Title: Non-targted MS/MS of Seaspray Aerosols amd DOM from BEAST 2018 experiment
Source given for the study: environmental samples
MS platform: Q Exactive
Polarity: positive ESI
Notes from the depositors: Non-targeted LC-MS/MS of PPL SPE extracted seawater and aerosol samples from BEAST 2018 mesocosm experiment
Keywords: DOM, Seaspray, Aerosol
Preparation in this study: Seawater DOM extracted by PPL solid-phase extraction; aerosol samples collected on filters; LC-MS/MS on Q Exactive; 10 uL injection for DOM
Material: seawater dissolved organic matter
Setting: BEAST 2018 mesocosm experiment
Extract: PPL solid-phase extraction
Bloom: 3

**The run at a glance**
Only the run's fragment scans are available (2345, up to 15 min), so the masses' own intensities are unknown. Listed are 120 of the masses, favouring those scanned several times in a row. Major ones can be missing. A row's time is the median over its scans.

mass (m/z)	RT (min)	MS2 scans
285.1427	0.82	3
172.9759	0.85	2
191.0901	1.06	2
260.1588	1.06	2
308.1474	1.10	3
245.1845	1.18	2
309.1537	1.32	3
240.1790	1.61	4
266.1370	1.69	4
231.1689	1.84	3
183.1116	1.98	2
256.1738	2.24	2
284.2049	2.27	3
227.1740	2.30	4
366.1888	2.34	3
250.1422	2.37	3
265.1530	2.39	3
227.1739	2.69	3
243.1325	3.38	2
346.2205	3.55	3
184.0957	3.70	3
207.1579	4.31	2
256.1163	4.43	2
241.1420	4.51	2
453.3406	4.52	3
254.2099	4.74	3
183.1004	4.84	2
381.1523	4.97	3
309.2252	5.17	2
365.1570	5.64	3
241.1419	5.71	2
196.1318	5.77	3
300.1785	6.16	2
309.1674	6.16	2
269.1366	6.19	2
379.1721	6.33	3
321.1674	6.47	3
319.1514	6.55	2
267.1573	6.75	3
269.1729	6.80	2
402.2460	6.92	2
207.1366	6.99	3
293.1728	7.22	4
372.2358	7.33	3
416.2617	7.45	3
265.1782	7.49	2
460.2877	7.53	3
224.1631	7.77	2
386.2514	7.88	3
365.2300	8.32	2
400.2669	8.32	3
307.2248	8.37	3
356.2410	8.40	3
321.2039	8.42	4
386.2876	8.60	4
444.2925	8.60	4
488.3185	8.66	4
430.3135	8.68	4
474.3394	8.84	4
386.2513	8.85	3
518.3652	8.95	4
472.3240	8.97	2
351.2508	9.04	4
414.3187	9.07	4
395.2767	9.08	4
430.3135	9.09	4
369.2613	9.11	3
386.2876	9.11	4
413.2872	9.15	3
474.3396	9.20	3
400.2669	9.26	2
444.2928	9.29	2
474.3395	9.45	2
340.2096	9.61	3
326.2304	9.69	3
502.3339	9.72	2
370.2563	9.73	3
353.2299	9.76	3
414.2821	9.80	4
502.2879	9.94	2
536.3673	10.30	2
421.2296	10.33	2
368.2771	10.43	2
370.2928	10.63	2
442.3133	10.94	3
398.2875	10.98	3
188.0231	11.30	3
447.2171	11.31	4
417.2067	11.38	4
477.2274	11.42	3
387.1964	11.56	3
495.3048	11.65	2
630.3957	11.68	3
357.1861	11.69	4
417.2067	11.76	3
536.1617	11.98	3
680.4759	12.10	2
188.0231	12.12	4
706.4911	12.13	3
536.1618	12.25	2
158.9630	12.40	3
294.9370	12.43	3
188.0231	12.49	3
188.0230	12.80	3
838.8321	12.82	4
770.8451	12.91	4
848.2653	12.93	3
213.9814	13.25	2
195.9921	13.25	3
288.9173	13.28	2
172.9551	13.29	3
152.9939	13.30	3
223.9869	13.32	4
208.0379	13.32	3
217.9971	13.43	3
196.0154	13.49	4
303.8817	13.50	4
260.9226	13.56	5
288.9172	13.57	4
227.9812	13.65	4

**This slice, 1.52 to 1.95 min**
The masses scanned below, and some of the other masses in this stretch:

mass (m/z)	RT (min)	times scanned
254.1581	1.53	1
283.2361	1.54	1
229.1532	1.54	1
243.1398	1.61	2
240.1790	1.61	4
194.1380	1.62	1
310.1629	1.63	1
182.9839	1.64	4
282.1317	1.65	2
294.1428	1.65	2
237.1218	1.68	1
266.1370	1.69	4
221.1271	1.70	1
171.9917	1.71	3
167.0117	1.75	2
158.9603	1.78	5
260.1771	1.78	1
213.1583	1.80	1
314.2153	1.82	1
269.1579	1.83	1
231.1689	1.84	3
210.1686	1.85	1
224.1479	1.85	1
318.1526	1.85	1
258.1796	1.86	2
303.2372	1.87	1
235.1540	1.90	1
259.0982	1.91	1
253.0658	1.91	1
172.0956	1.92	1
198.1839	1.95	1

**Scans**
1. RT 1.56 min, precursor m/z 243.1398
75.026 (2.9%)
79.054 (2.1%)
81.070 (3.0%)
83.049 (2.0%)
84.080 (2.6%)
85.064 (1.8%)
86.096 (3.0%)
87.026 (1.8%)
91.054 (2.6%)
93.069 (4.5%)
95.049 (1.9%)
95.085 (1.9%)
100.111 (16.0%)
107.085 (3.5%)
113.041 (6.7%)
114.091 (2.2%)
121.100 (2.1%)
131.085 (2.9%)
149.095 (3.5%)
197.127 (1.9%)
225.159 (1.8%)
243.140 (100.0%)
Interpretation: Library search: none. Formula: undetermined. By mass alone: 121.100 C9H13+, 107.085 C8H11+, 95.085 C7H11+, 95.049 C6H7O+, 93.069 C7H9+, 85.064 C5H9O+, 83.049 C5H7O+, 81.070 C6H9+, 79.054 C6H7+.

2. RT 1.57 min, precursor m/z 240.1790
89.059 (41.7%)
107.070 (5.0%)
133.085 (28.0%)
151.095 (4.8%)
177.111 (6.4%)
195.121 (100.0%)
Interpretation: [M+NH4]+ of C10H22O5, probably 3,6,9,12-Tetraoxatetradecan-1-ol, CCOCCOCCOCCOCCO. Estimated probability 0.73. Class: Organooxygen compounds.
Candidates for C10H22O5 [M+NH4]+, with the chance of each: 3,6,9,12-Tetraoxatetradecan-1-ol, CCOCCOCCOCCOCCO (0.73); none of these (0.27)
Peaks: 89.059 C4H9O2+; 107.070 C4H11O3+ (C6H15NO2 lost); 151.095 C6H15O4+ (C4H11NO lost); 177.111 C8H17O4+; 195.121 C8H19O5+ (C2H7N lost)

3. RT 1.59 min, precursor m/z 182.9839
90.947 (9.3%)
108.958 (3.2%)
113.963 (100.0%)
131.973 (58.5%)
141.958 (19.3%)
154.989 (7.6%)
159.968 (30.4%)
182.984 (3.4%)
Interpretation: Likely inorganic or metal-containing ion. Estimated probability 0.80.

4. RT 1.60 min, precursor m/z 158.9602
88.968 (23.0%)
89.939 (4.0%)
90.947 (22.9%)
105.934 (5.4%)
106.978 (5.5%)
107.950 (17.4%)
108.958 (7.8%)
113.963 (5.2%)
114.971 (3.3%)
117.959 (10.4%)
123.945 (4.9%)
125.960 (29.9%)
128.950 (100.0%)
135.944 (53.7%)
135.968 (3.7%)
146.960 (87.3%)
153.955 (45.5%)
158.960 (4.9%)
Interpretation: Likely inorganic or metal-containing ion. Estimated probability 0.80.

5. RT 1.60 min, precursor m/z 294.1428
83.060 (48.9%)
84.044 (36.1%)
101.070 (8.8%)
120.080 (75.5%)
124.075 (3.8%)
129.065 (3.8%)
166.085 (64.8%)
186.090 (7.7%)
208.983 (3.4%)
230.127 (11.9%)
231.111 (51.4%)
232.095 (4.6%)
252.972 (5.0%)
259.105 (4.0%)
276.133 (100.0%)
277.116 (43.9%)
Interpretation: [M+H]+ of C14H19N3O4; a weak lead is Gln-Phe, NC(=O)CCC(N)C(=O)NC(Cc1ccccc1)C(=O)O or something close to it. Estimated probability 0.69. Class: Carboxylic acids and derivatives.
Peaks: 83.060 C4H7N2+; 84.044 C4H6NO+; 101.070 C4H9N2O+ (C10H11NO3 lost); 120.080 C8H10N+ (C6H10N2O4 lost); 166.085 C9H12NO2+ (C5H8N2O2 lost); 186.090 C12H12NO+ (C2H8N2O3 lost); 230.127 C13H16N3O+ (CH2O2 + H2O lost); 231.111 C13H15N2O2+ (CH5NO2 lost); 232.095 C13H14NO3+ (CH6N2O lost); 276.133 C14H18N3O3+ (H2O lost); 277.116 C14H17N2O4+ (NH3 lost)

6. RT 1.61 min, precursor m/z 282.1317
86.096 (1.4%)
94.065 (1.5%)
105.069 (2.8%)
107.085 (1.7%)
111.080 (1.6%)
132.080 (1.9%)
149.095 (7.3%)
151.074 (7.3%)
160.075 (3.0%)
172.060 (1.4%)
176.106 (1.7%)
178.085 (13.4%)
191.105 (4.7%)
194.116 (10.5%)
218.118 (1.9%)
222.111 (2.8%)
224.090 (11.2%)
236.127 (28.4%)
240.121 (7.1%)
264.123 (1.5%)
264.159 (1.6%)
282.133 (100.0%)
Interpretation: Likely formula C14H19NO5 ([M+H]+, ion C14H20NO5+). Estimated probability 0.95. Class: Carboxylic acids and derivatives.
Candidates for C14H19NO5 [M+H]+, with the chance of each: CC(=O)C=CC=C(C)C1CNC(C(=O)O)C1CC(=O)O (in silico) (0.22); none of these (0.78)
Peaks: 86.096 C5H12N+ (C9H8O5 lost); 94.065 C6H8N+ (C8H12O5 lost); 105.069 C8H9+ (C6H11NO5 lost); 107.085 C8H11+ (C6H9NO5 lost); 111.080 C7H11O+ (C7H9NO4 lost); 132.080 C9H10N+ (C5H10O5 lost); 149.095 C10H13O+ (C4H7NO4 lost); 151.074 C9H11O2+ (C5H9NO3 lost); 160.075 C10H10NO+ (C4H10O4 lost); 172.060 C7H10NO4+ (C7H10O lost); 176.106 C11H14NO+ (C3H6O4 lost); 178.085 C10H12NO2+ (C4H8O3 lost); 191.105 C12H15O2+ (C2H5NO3 lost); 194.116 C11H16NO2+ (C3H4O3 lost); 222.111 C12H16NO3+ (C2H4O2 lost); 224.090 C11H14NO4+ (C3H6O lost); 236.127 C13H18NO3+ (CH2O2 lost); 240.121 C12H18NO4+ (C2H2O lost); 282.133 precursor

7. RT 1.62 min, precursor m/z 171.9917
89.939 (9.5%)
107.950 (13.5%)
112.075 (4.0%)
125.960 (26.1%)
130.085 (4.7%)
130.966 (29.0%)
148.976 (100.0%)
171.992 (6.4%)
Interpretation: Likely inorganic or metal-containing ion. Estimated probability 0.80.

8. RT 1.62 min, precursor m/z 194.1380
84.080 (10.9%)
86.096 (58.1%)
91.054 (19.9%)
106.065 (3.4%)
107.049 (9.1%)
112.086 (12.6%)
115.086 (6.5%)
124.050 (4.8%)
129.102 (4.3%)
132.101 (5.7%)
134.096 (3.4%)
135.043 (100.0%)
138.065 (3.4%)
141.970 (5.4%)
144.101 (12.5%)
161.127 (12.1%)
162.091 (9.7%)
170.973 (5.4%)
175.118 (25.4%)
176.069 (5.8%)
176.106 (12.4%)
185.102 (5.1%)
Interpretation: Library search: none. Formula: undetermined. By mass alone: 132.101 C6H14NO2+, 115.086 C5H11N2O+, 112.086 C5H10N3+, 86.096 C5H12N+. Commonly read as 86.096 (leucine or isoleucine immonium), though other structures fit.

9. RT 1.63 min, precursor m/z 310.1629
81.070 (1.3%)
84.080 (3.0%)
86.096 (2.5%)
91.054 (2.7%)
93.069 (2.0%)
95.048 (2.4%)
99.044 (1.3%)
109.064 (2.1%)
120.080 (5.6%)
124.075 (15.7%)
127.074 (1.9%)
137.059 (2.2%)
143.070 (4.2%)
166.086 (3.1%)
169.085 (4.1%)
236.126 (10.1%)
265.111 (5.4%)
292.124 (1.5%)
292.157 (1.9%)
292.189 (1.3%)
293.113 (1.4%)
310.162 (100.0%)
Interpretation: Ion formula probably C16H24NO5+. Estimated probability 0.67.
Peaks: 81.070 C6H9+; 84.080 C5H10N+; 86.096 C5H12N+; 91.054 C7H7+; 93.069 C7H9+; 95.048 C6H7O+; 99.044 C5H7O2+; 109.064 C7H9O+; 120.080 C8H10N+ (C8H14O5 lost); 124.075 C7H10NO+ (C9H14O4 lost); 127.074 C7H11O2+ (C9H13NO3 lost); 137.059 C8H9O2+ (C8H15NO3 lost); 143.070 C7H11O3+ (C9H13NO2 lost); 166.086 C9H12NO2+ (C7H12O3 lost); 169.085 C9H13O3+ (C7H11NO2 lost); 236.126 C13H18NO3+ (C3H6O2 lost); 310.162 precursor

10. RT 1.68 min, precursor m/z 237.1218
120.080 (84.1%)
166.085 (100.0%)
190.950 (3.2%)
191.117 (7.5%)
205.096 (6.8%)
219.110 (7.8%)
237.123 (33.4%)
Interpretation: Likely formula C12H16N2O3 ([M+H]+, ion C12H17N2O3+). Estimated probability 0.98. Class: Carboxylic acids and derivatives.
Candidates for C12H16N2O3 [M+H]+, with the chance of each: Ala-phe, CC(N)C(=O)NC(Cc1ccccc1)C(=O)O (0.30); none of these (0.70)
Peaks: 120.080 C8H10N+ (C4H7NO3 lost); 166.085 C9H12NO2+ (C3H5NO lost); 191.117 C11H15N2O+ (CH2O2 lost); 205.096 C11H13N2O2+ (CH4O lost); 237.123 precursor

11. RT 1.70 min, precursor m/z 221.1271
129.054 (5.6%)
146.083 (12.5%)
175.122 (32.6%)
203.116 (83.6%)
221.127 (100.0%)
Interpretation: Likely formula C12H16N2O2 ([M+H]+, ion C12H17N2O2+). Estimated probability 0.79.
Peaks: 146.083 C9H10N2+•; 175.122 C11H15N2+ (CH2O2 lost); 203.116 C12H15N2O+ (H2O lost); 221.127 precursor

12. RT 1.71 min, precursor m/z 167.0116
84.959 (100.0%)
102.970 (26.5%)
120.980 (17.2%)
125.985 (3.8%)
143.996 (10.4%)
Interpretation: Likely inorganic or metal-containing ion. Estimated probability 0.80.

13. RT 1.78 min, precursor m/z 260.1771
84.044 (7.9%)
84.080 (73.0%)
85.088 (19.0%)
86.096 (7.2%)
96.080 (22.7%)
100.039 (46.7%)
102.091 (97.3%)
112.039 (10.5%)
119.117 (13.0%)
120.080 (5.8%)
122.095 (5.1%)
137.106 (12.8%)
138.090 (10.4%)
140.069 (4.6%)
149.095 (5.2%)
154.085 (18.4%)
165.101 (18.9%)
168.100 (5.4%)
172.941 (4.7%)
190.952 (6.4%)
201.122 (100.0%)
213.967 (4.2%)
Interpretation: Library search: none. Formula: undetermined. By mass alone: 119.117 C5H15N2O+, 102.091 C5H12NO+, 96.080 C6H10N+, 86.096 C5H12N+, 84.080 C5H10N+, 84.044 C4H6NO+. Commonly read as 84.080 (lysine or pipecolate immonium), though other structures fit.

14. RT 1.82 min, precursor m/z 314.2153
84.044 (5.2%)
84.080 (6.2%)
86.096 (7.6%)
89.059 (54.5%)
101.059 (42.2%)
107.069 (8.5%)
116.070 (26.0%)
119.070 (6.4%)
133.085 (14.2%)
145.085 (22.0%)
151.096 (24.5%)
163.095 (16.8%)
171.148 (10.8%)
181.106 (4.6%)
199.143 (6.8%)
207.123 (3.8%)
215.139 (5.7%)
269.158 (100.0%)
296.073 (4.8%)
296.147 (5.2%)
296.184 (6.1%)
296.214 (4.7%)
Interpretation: Ion formula probably C13H32NO7+. Estimated probability 0.56.
Peaks: 89.059 C4H9O2+; 101.059 C5H9O2+; 107.069 C4H11O3+; 119.070 C5H11O3+; 133.085 C6H13O3+; 145.085 C7H13O3+; 151.096 C6H15O4+ (C7H17NO3 lost); 163.095 C7H15O4+; 181.106 C7H17O5+ (C6H15NO2 lost); 269.158 C11H25O7+ (C2H7N lost)

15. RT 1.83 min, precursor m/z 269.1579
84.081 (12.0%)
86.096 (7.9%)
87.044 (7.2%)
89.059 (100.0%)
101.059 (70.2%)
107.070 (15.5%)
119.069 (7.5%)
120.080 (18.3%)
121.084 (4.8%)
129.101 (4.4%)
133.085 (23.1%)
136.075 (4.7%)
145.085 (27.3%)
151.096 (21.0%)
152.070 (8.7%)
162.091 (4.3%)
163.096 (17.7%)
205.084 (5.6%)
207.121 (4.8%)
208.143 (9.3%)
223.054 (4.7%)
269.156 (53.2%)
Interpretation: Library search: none. Formula: undetermined. By mass alone: 163.096 C7H15O4+, 151.096 C6H15O4+, 133.085 C6H13O3+, 120.080 C8H10N+, 119.069 C5H11O3+, 107.070 C4H11O3+, 101.059 C5H9O2+, 89.059 C4H9O2+, 87.044 C4H7O2+, 86.096 C5H12N+, 84.081 C5H10N+. Commonly read as 133.085 (polyethylene glycol unit), 120.080 (phenylalanine immonium), 89.059 (polyethylene glycol unit), though other structures fit.

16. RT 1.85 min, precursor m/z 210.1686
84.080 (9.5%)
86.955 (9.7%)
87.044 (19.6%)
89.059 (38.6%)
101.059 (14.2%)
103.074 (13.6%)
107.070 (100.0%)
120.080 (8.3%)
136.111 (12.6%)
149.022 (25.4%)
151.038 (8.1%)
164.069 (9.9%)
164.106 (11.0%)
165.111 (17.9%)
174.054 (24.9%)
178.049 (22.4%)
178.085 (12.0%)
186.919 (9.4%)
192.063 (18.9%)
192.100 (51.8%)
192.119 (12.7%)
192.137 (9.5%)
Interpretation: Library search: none. Formula: undetermined. Neutral losses: C2H7N to 165.111. By mass alone: 107.070 C4H11O3+.

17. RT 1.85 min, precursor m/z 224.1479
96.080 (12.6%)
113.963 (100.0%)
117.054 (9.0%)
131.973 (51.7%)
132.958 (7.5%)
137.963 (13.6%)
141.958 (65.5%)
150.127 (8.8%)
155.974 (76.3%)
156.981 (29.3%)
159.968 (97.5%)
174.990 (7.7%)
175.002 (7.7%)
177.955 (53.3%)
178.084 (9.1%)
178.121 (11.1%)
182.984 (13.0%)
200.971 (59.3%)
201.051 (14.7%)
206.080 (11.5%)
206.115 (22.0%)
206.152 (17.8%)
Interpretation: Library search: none. Formula: undetermined. By mass alone: 150.127 C10H16N+, 96.080 C6H10N+.

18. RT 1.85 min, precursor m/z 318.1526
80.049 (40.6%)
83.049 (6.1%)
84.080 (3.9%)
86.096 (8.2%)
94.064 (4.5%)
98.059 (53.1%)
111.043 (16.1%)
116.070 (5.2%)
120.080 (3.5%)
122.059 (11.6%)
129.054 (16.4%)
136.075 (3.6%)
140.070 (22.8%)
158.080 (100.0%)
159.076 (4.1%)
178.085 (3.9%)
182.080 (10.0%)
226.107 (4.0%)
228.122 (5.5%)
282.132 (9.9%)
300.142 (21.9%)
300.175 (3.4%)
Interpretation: The ion is C14H24NO7+. Estimated probability 1.00.
Peaks: 80.049 C5H6N+; 83.049 C5H7O+; 86.096 C5H12N+; 94.064 C6H8N+; 98.059 C5H8NO+; 111.043 C6H7O2+; 116.070 C5H10NO2+; 122.059 C7H8NO+ (C7H16O6 lost); 129.054 C6H9O3+ (C8H15NO4 lost); 140.070 C7H10NO2+ (C7H14O5 lost); 158.080 C7H12NO3+ (C7H12O4 lost); 182.080 C9H12NO3+ (C5H12O4 lost); 226.107 C11H16NO4+ (C3H8O3 lost); 228.122 C11H18NO4+ (C3H6O3 lost); 282.132 C14H20NO5+ (2 H2O lost); 300.142 C14H22NO6+ (H2O lost)

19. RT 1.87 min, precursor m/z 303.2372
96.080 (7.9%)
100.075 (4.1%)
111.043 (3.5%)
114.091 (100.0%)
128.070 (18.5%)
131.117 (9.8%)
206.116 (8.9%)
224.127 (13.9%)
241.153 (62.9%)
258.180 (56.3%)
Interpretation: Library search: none. Tentative formulas, best first: C14H31N4O3+ 0.54. Top candidate: [M+H]+ of C14H30N4O3. Under C14H31N4O3+: fragment formulas: 258.180 C12H24N3O3+, 131.117 C6H15N2O+, 128.070 C6H10NO2+, 114.091 C6H12NO+, 100.075 C5H10NO+, 96.080 C6H10N+. Neutral losses: C2H7N to 258.180.

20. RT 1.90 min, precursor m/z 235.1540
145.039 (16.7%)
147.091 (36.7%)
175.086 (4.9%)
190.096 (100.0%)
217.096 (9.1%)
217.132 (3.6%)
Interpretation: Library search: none. Tentative formulas, best first: C12H19N4O+ 0.53. Under C12H19N4O+: peaks explained: 190.096 C10H12N3O+, 175.086 C10H11N2O+, 147.091 C9H11N2+. Neutral losses: C2H7N to 190.096.

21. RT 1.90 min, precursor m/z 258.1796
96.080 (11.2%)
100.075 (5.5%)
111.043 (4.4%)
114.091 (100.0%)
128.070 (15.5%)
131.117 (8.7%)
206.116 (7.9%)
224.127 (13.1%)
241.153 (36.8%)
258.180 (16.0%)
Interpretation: The ion is C12H24N3O3+. Estimated probability 1.00. Class: Fatty Acyls.
Peaks: 96.080 C6H10N+ (C6H14N2O3 lost); 100.075 C5H10NO+ (C7H14N2O2 lost); 111.043 C6H7O2+ (C6H17N3O lost); 114.091 C6H12NO+ (C6H12N2O2 lost); 128.070 C6H10NO2+ (C6H14N2O lost); 131.117 C6H15N2O+ (C6H9NO2 lost); 241.153 C12H21N2O3+ (NH3 lost); 258.180 precursor

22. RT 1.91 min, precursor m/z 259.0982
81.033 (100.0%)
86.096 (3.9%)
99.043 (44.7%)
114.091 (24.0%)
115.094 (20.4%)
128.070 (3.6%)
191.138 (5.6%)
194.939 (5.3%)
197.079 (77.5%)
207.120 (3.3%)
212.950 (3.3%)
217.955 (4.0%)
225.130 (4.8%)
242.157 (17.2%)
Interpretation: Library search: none. Formula: undetermined. By mass alone: 99.043 C5H7O2+, 81.033 C5H5O+.

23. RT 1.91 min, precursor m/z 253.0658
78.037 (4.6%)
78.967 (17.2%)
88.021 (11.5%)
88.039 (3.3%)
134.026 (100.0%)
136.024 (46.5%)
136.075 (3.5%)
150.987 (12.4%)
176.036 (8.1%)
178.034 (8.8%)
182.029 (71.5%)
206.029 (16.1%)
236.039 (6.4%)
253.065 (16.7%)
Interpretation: Likely formula C8H16N2O3S2 ([M+H]+, ion C8H17N2O3S2+). Estimated probability 0.99. Class: Carboxylic acids and derivatives.
Peaks: 78.037 C2H8NS+ (C6H9NO3S lost); 78.967 CH3S2+ (C7H14N2O3 lost); 88.021 C3H6NS+ (C5H11NO3S lost); 134.026 C4H8NO2S+ (C4H9NOS lost); 136.024 C4H10NS2+ (C4H7NO3 lost); 150.987 C4H7O2S2+ (C4H10N2O lost); 176.036 C6H10NO3S+ (C2H7NS lost); 178.034 C6H12NOS2+ (C2H5NO2 lost); 182.029 C5H12NO2S2+ (C3H5NO lost); 206.029 C7H12NO2S2+ (CH5NO lost); 236.039 C8H14NO3S2+ (NH3 lost); 253.065 precursor

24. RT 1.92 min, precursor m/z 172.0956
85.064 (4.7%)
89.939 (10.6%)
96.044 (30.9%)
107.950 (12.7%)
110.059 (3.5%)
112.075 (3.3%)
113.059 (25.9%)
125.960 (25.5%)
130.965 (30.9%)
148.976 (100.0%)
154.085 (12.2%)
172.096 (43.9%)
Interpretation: Ion formula probably C8H14NO3+. Some main peaks are unassigned, so the spectrum may be mixed.

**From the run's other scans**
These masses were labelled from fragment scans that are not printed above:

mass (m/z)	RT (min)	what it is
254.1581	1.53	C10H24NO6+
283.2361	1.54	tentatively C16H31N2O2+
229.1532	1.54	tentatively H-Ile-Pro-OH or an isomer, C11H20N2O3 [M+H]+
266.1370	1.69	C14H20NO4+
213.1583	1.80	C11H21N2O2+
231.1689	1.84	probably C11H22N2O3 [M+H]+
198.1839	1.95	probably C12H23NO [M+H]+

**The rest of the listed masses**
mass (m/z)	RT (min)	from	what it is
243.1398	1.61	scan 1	unknown
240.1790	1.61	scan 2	likely 3,6,9,12-Tetraoxatetradecan-1-ol, C10H22O5 [M+NH4]+, usually a lab contaminant
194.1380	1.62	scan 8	unknown
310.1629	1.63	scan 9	tentatively C16H24NO5+
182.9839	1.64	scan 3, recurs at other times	probably an inorganic or metal-containing ion (perhaps background, or a peak's tail)
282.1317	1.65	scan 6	probably C14H19NO5 [M+H]+
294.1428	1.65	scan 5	tentatively Gln-Phe or an isomer, C14H19N3O4 [M+H]+
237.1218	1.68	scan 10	probably C12H16N2O3 [M+H]+
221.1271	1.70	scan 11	probably C12H16N2O2 [M+H]+
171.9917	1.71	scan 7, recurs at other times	probably an inorganic or metal-containing ion (perhaps background, or a peak's tail)
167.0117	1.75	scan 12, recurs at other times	probably an inorganic or metal-containing ion (perhaps background, or a peak's tail)
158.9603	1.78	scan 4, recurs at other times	probably an inorganic or metal-containing ion (perhaps background, or a peak's tail)
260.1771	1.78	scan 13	unknown
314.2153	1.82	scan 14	tentatively C13H32NO7+
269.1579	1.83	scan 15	unknown
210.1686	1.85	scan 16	unknown
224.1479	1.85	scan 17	unknown
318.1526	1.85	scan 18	C14H24NO7+
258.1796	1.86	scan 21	C12H24N3O3+
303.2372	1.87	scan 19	unknown
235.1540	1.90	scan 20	unknown
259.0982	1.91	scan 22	unknown
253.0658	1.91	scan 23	probably C8H16N2O3S2 [M+H]+
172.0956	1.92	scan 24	tentatively C8H14NO3+ (the spectrum may be mixed)